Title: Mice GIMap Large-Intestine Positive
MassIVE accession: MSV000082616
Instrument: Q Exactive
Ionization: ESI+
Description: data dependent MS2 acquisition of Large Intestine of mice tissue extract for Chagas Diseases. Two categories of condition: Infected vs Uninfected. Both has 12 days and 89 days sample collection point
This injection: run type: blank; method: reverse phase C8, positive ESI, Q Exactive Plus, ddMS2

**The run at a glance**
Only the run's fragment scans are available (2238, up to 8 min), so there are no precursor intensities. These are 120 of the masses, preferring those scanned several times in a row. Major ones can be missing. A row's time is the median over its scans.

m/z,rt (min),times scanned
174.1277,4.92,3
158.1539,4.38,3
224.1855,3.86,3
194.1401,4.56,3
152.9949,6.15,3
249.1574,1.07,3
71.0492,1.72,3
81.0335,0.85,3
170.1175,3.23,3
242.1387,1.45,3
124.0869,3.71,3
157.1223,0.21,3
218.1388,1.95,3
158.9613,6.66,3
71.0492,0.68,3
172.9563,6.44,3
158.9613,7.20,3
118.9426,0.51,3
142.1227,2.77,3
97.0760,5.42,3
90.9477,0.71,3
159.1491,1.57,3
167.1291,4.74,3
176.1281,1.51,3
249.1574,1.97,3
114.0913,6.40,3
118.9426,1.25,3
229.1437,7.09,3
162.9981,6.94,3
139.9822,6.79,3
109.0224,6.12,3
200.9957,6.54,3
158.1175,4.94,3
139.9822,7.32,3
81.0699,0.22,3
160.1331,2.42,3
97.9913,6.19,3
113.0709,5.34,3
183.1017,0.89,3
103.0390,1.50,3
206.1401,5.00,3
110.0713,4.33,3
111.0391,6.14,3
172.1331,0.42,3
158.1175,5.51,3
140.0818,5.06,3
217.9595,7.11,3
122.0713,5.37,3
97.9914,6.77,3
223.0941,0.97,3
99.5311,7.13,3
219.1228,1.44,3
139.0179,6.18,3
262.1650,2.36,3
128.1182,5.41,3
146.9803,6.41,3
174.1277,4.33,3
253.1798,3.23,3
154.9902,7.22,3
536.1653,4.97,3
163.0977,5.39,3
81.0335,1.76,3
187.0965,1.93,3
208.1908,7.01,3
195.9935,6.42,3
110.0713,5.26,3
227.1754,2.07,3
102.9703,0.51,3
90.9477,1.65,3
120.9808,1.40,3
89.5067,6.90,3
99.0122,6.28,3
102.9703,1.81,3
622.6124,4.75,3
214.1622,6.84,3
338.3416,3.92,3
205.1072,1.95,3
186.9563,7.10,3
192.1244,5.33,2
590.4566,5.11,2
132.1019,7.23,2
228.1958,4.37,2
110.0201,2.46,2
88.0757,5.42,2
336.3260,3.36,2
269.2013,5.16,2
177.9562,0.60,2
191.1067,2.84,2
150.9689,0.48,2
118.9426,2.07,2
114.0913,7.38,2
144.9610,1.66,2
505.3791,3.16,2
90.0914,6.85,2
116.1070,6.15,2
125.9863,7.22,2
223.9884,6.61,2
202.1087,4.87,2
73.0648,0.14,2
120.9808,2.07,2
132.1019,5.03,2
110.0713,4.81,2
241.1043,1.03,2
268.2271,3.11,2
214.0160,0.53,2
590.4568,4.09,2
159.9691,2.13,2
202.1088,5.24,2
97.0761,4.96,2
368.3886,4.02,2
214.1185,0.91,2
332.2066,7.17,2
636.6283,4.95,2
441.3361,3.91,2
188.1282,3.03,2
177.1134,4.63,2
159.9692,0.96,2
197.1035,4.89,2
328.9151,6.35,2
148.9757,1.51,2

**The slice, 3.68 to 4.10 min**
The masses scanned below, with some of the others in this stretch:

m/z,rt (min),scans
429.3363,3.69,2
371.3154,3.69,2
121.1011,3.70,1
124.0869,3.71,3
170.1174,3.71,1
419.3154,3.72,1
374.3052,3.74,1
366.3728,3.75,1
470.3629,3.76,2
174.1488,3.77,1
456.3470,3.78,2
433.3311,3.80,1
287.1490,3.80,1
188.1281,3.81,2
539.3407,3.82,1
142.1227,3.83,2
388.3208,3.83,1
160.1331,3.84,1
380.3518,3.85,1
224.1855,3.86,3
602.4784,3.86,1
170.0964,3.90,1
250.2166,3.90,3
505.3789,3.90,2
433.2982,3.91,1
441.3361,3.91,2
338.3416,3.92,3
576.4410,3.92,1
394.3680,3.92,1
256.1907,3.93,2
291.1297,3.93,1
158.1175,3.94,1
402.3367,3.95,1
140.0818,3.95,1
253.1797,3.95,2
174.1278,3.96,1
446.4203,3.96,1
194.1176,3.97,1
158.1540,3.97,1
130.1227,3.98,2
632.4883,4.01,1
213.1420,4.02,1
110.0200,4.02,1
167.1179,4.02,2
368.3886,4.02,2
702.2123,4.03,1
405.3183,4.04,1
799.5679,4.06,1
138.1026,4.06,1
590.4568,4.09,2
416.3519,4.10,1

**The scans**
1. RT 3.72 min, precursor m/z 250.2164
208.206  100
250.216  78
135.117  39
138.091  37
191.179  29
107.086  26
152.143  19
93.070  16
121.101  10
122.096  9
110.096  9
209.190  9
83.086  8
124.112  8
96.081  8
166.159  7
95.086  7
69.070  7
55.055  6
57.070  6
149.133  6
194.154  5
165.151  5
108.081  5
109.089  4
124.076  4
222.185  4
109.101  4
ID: Ion formula C16H28NO+; adduct and structure open.
Peak assignments:
- 250.216 precursor
- 222.185 C14H24NO+
- 209.190 C14H25O+
- 208.206 C14H26N+
- 194.154 C12H20NO+
- 191.179 C14H23+
- 166.159 C11H20N+
- 152.143 C10H18N+
- 149.133 C11H17+
- 138.091 C8H12NO+
- 135.117 C10H15+
- 124.112 C8H14N+
- 124.076 C7H10NO+
- 122.096 C8H12N+
- 121.101 C9H13+
- 110.096 C7H12N+
- 109.101 C8H13+
- 108.081 C7H10N+
- 107.086 C8H11+
- 96.081 C6H10N+
- 95.086 C7H11+
- 93.070 C7H9+
- 83.086 C6H11+
- 69.070 C5H9+
- 57.070 C4H9+
- 55.055 C4H7+

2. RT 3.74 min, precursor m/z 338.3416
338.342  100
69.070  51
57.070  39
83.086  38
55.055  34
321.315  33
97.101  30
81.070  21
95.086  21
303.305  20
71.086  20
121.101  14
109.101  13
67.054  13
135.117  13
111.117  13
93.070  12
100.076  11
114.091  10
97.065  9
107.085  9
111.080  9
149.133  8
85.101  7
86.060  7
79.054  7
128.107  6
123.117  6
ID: C22H43NO, seen as [M+H]+: FA 22:1 amide. Double-bond position and branching are not determined. Belongs to fatty acid amide.
Peak assignments:
- 338.342 precursor
- 321.315 C22H41O+
- 303.305 C22H39+
- 149.133 C11H17+
- 135.117 C10H15+
- 128.107 C7H14NO+
- 123.117 C9H15+
- 121.101 C9H13+
- 114.091 C6H12NO+
- 111.117 C8H15+
- 111.080 C7H11O+
- 109.101 C8H13+
- 107.085 C8H11+
- 100.076 C5H10NO+
- 97.101 C7H13+
- 97.065 C6H9O+
- 95.086 C7H11+
- 93.070 C7H9+
- 86.060 C4H8NO+
- 85.101 C6H13+
- 83.086 C6H11+
- 81.070 C6H9+
- 79.054 C6H7+
- 71.086 C5H11+
- 69.070 C5H9+
- 67.054 C5H7+
- 57.070 C4H9+
- 55.055 C4H7+

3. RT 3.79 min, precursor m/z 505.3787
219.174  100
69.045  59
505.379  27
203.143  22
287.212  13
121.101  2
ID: Ion formula C33H49N2O2+; adduct and structure open.
Peak assignments:
- 505.379 precursor
- 287.212 C18H27N2O+
- 219.174 C15H23O+
- 203.143 C14H19O+
- 69.045 C3H5N2+

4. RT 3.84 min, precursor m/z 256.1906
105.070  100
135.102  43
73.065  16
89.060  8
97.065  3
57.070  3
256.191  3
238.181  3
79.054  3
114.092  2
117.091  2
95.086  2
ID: C14H26NO3+; most likely C14H22O3 as [M+NH4]+. No structure assigned. Class: Benzene and substituted derivatives.
Ranked candidates for C14H22O3 [M+NH4]+:
- 15% CCOCCOCCOC(C)c1ccccc1 (in silico)
- 85% not listed
Peak assignments:
- 256.191 precursor
- 135.102 C6H15O3+
- 105.070 C8H9+
- 73.065 C4H9O+

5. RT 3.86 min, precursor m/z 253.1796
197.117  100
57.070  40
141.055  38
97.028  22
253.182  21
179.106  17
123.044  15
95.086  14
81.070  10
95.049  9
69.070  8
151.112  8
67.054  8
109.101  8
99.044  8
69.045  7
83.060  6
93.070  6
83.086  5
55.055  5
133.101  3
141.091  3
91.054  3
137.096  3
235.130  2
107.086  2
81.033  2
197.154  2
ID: C15H25O3+; most likely C15H24O3 as [M+H]+. No structure assigned.
Ranked candidates for C15H24O3 [M+H]+:
- 9% 5,7-ditert-butyl-8-oxabicyclo[3.2.1]octane-3,6-dione, CC(C)(C)C1C(=O)C2(C(C)(C)C)CC(=O)CC1O2
- 4% CC(C)(C)CC(=O)C=CC=CC(=O)OC(C)(C)C (in silico)
- 87% not listed
Peak assignments:
- 253.182 precursor
- 197.117 C11H17O3+
- 179.106 C11H15O2+
- 151.112 C10H15O+
- 141.055 C7H9O3+
- 123.044 C7H7O2+
- 109.101 C8H13+
- 99.044 C5H7O2+
- 97.028 C5H5O2+
- 95.086 C7H11+
- 95.049 C6H7O+
- 93.070 C7H9+
- 83.086 C6H11+
- 81.070 C6H9+
- 69.070 C5H9+
- 67.054 C5H7+
- 57.070 C4H9+
- 55.055 C4H7+

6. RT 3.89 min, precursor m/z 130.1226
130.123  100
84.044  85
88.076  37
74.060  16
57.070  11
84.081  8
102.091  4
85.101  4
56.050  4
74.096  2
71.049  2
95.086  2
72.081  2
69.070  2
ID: Ion formula C7H16NO+; adduct and structure open.

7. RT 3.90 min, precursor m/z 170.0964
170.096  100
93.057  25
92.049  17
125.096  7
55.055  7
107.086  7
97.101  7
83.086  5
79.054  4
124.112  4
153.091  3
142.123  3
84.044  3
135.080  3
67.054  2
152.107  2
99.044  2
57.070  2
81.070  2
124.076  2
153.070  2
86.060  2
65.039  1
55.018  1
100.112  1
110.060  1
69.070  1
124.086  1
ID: Ion formula C12H12N+; adduct and structure open.
Peak assignments:
- 170.096 precursor
- 153.070 C12H9+
- 93.057 C6H7N+•
- 92.049 C6H6N+
- 81.070 C6H9+
- 79.054 C6H7+
- 67.054 C5H7+
- 65.039 C5H5+
- 55.055 C4H7+

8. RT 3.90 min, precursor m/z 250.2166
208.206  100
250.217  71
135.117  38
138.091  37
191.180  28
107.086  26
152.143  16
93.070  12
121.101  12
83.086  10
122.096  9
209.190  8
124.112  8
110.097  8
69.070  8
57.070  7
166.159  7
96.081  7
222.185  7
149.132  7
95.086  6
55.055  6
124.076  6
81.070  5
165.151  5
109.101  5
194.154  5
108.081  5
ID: Ion formula C16H28NO+; adduct and structure open.
Peak assignments:
- 250.217 precursor
- 222.185 C14H24NO+
- 209.190 C14H25O+
- 208.206 C14H26N+
- 194.154 C12H20NO+
- 191.180 C14H23+
- 166.159 C11H20N+
- 152.143 C10H18N+
- 149.132 C11H17+
- 138.091 C8H12NO+
- 135.117 C10H15+
- 124.112 C8H14N+
- 124.076 C7H10NO+
- 122.096 C8H12N+
- 121.101 C9H13+
- 110.097 C7H12N+
- 109.101 C8H13+
- 108.081 C7H10N+
- 107.086 C8H11+
- 96.081 C6H10N+
- 95.086 C7H11+
- 93.070 C7H9+
- 83.086 C6H11+
- 81.070 C6H9+
- 69.070 C5H9+
- 57.070 C4H9+
- 55.055 C4H7+

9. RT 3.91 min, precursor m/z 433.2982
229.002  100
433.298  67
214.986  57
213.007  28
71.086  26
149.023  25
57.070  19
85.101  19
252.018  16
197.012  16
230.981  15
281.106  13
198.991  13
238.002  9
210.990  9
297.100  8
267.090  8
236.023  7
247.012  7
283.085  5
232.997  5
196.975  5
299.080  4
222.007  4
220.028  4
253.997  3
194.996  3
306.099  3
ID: Small ions: 85.101 C6H13+, 71.086 C5H11+, 57.070 C4H9+. No formula scored well. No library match.

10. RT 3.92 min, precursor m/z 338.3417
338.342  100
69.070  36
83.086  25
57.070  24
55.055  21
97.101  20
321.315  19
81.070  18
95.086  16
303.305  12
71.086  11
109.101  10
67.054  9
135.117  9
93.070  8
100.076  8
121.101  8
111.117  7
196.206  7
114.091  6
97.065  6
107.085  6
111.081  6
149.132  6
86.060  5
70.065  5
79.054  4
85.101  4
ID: [M+H]+ of FA 22:1 amide, C22H43NO; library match, given at the level the spectrum supports. Double-bond position and branching are not determined.
Peak assignments:
- 338.342 precursor
- 321.315 C22H41O+
- 303.305 C22H39+
- 149.132 C11H17+
- 135.117 C10H15+
- 121.101 C9H13+
- 114.091 C6H12NO+
- 111.117 C8H15+
- 111.081 C7H11O+
- 109.101 C8H13+
- 107.085 C8H11+
- 100.076 C5H10NO+
- 97.101 C7H13+
- 97.065 C6H9O+
- 95.086 C7H11+
- 93.070 C7H9+
- 86.060 C4H8NO+
- 85.101 C6H13+
- 83.086 C6H11+
- 81.070 C6H9+
- 79.054 C6H7+
- 71.086 C5H11+
- 69.070 C5H9+
- 67.054 C5H7+
- 57.070 C4H9+
- 55.055 C4H7+

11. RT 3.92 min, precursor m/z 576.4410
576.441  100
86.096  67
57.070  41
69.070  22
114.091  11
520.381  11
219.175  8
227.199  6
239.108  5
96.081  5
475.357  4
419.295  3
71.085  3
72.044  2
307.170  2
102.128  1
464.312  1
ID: Tentative formulas, best first: C38H58NO3+ 0.64. If C38H58NO3+: fragment formulas: 475.357 C33H47O2+, 419.295 C29H39O2+, 219.175 C15H23O+, 114.091 C6H12NO+, 96.081 C6H10N+, 86.096 C5H12N+, 71.085 C5H11+, 69.070 C5H9+, 57.070 C4H9+. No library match.

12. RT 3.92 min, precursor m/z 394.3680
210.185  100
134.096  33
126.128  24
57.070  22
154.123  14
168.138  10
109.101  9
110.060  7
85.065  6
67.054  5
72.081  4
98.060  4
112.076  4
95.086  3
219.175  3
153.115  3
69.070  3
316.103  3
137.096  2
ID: Tentative composition C25H48NO2+.
Peak assignments:
- 210.185 C13H24NO+
- 168.138 C10H18NO+
- 154.123 C9H16NO+
- 134.096 C9H12N+
- 126.128 C8H16N+
- 110.060 C6H8NO+
- 109.101 C8H13+
- 85.065 C5H9O+
- 72.081 C4H10N+
- 67.054 C5H7+
- 57.070 C4H9+

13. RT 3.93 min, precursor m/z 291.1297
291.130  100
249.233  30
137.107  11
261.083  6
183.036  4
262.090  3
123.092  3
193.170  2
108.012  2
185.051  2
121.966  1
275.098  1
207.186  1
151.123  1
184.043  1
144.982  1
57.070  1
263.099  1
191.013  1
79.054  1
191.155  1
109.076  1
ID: Tentative composition C20H20P+.

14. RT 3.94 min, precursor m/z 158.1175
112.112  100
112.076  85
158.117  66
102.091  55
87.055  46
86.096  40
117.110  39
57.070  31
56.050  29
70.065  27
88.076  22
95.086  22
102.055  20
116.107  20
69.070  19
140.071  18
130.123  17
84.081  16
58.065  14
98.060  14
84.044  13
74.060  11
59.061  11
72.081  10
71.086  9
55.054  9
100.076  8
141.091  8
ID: C8H16NO2+; most likely C8H15NO2 as [M+H]+. No structure assigned.
Peak assignments:
- 158.117 precursor
- 141.091 C8H13O2+
- 130.123 C7H16NO+
- 116.107 C6H14NO+
- 112.112 C7H14N+
- 112.076 C6H10NO+
- 102.091 C5H12NO+
- 102.055 C4H8NO2+
- 100.076 C5H10NO+
- 98.060 C5H8NO+
- 95.086 C7H11+
- 88.076 C4H10NO+
- 86.096 C5H12N+
- 84.081 C5H10N+
- 84.044 C4H6NO+
- 74.060 C3H8NO+
- 72.081 C4H10N+
- 71.086 C5H11+
- 70.065 C4H8N+
- 69.070 C5H9+
- 58.065 C3H8N+
- 57.070 C4H9+
- 56.050 C3H6N+
- 55.054 C4H7+

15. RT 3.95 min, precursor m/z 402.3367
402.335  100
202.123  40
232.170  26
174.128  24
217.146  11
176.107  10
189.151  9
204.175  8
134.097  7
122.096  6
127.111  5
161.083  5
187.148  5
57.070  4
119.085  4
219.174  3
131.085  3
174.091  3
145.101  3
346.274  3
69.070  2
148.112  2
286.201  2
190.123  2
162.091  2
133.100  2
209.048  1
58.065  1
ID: Tentative formulas, best first: C26H44NO2+ 0.90. Top candidate: [M+H]+ of C26H43NO2. If C26H44NO2+: assigned product ions: 346.274 C22H36NO2+, 232.170 C15H22NO+, 219.174 C15H23O+, 204.175 C14H22N+, 202.123 C13H16NO+, 190.123 C12H16NO+, 187.148 C14H19+, 176.107 C11H14NO+, 174.128 C12H16N+, 174.091 C11H12NO+, 162.091 C10H12NO+, 148.112 C10H14N+, 145.101 C11H13+, 134.097 C9H12N+, 131.085 C10H11+, 127.111 C8H15O+, 122.096 C8H12N+, 119.085 C9H11+, 69.070 C5H9+, 57.070 C4H9+. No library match.

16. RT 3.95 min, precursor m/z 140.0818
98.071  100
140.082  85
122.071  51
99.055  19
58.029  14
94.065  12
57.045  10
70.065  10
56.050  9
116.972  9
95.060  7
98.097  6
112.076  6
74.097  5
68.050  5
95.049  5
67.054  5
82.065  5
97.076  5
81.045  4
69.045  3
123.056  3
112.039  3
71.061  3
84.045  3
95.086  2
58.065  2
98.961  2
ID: C6H10N3O+; most likely C6H9N3O as [M+H]+. No structure assigned.
Peak assignments:
- 140.082 precursor
- 122.071 C6H8N3+
- 99.055 C4H7N2O+
- 98.071 C4H8N3+
- 97.076 C5H9N2+
- 95.060 C5H7N2+
- 82.065 C5H8N+
- 81.045 C4H5N2+
- 70.065 C4H8N+
- 68.050 C4H6N+
- 67.054 C5H7+
- 58.029 C2H4NO+
- 57.045 C2H5N2+
- 56.050 C3H6N+

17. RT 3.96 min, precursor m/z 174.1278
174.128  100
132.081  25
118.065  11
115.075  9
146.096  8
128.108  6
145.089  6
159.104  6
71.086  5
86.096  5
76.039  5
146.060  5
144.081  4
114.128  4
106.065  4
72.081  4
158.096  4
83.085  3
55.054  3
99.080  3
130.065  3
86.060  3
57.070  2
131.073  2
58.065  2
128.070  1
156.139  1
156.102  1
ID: Ion formula C12H16N+; adduct and structure open.
Peak assignments:
- 174.128 precursor
- 159.104 C11H13N+•
- 158.096 C11H12N+
- 146.096 C10H12N+
- 145.089 C10H11N+•
- 144.081 C10H10N+
- 132.081 C9H10N+
- 130.065 C9H8N+
- 118.065 C8H8N+
- 106.065 C7H8N+
- 86.096 C5H12N+
- 83.085 C6H11+
- 72.081 C4H10N+
- 71.086 C5H11+
- 58.065 C3H8N+
- 57.070 C4H9+
- 55.054 C4H7+

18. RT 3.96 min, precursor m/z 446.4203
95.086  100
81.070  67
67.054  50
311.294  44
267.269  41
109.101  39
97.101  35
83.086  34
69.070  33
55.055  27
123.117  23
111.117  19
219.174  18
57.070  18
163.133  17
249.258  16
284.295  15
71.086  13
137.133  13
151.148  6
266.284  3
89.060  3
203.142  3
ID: Tentative composition C26H56NO4+.
Peak assignments:
- 284.295 C18H38NO+
- 219.174 C15H23O+
- 163.133 C8H19O3+
- 151.148 C11H19+
- 137.133 C10H17+
- 123.117 C9H15+
- 111.117 C8H15+
- 109.101 C8H13+
- 97.101 C7H13+
- 95.086 C7H11+
- 83.086 C6H11+
- 81.070 C6H9+
- 71.086 C5H11+
- 69.070 C5H9+
- 67.054 C5H7+
- 57.070 C4H9+
- 55.055 C4H7+

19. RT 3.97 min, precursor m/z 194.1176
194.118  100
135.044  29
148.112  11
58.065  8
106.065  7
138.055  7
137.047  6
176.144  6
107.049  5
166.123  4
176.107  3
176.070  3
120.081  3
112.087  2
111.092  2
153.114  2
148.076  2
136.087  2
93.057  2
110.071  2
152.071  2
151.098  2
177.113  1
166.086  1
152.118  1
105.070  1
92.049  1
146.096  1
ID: C11H16NO2+; most likely C11H15NO2 as [M+H]+. No structure assigned.
Peak assignments:
- 194.118 precursor
- 176.107 C11H14NO+
- 166.123 C10H16NO+
- 166.086 C9H12NO2+
- 152.071 C8H10NO2+
- 148.112 C10H14N+
- 148.076 C9H10NO+
- 146.096 C10H12N+
- 138.055 C7H8NO2+
- 135.044 C8H7O2+
- 120.081 C8H10N+
- 107.049 C7H7O+
- 106.065 C7H8N+
- 105.070 C8H9+
- 92.049 C6H6N+
- 58.065 C3H8N+

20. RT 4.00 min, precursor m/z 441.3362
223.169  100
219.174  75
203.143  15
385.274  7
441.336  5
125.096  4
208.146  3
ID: Tentative composition C29H45O3+. Class: Benzene and substituted derivatives.
Peak assignments:
- 441.336 precursor
- 385.274 C25H37O3+
- 223.169 C14H23O2+
- 219.174 C15H23O+
- 203.143 C14H19O+

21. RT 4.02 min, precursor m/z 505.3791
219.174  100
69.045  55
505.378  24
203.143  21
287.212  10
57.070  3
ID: Ion formula C33H49N2O2+; adduct and structure open.
Peak assignments:
- 505.378 precursor
- 287.212 C18H27N2O+
- 219.174 C15H23O+
- 203.143 C14H19O+
- 69.045 C3H5N2+

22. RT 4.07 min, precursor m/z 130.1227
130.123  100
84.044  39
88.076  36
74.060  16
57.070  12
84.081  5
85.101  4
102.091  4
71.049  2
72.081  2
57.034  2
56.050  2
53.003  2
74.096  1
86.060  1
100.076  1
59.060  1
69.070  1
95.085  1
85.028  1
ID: Ion formula C7H16NO+; adduct and structure open. Class: Fatty Acyls.
Peak assignments:
- 130.123 precursor
- 102.091 C5H12NO+
- 88.076 C4H10NO+
- 85.101 C6H13+
- 84.081 C5H10N+
- 74.060 C3H8NO+
- 72.081 C4H10N+
- 71.049 C4H7O+
- 57.070 C4H9+
- 57.034 C3H5O+
- 56.050 C3H6N+

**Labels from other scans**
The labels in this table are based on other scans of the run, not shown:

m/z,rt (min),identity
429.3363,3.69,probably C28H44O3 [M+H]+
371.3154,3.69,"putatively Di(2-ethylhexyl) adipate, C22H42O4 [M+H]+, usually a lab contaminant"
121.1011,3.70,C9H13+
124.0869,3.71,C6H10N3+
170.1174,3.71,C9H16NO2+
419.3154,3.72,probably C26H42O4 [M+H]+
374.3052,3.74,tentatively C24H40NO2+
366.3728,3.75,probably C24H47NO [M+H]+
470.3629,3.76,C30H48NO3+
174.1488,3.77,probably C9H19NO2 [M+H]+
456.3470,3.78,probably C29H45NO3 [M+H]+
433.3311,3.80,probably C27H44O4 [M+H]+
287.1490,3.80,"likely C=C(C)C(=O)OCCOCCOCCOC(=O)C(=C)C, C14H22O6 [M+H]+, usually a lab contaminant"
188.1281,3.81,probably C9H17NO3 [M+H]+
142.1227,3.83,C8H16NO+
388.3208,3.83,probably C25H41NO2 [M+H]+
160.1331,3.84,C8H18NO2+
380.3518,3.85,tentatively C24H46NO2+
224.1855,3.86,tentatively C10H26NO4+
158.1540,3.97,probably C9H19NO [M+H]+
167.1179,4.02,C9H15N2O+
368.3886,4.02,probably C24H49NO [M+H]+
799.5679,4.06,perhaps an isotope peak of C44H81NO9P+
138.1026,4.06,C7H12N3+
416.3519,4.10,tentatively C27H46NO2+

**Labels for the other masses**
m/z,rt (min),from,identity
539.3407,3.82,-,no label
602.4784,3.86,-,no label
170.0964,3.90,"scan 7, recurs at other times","C12H12N+ (perhaps background, or a peak's tail)"
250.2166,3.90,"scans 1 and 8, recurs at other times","C16H28NO+ (perhaps background, or a peak's tail)"
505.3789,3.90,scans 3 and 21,C33H49N2O2+
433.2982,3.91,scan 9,no label
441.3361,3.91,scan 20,tentatively C29H45O3+
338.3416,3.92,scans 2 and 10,"putatively FA 22:1 amide, C22H43NO [M+H]+, usually a lab contaminant"
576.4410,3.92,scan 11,no label
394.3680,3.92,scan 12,tentatively C25H48NO2+
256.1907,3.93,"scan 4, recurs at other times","probably C14H22O3 [M+NH4]+ (perhaps background, or a peak's tail)"
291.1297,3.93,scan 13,tentatively C20H20P+
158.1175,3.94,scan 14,probably C8H15NO2 [M+H]+
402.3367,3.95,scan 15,no label
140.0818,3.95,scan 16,probably C6H9N3O [M+H]+
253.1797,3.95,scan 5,probably C15H24O3 [M+H]+
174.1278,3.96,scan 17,C12H16N+
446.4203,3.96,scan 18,tentatively C26H56NO4+
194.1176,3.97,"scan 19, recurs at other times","probably C11H15NO2 [M+H]+ (perhaps background, or a peak's tail)"
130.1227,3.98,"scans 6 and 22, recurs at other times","probably C7H16NO+ (perhaps background, or a peak's tail)"
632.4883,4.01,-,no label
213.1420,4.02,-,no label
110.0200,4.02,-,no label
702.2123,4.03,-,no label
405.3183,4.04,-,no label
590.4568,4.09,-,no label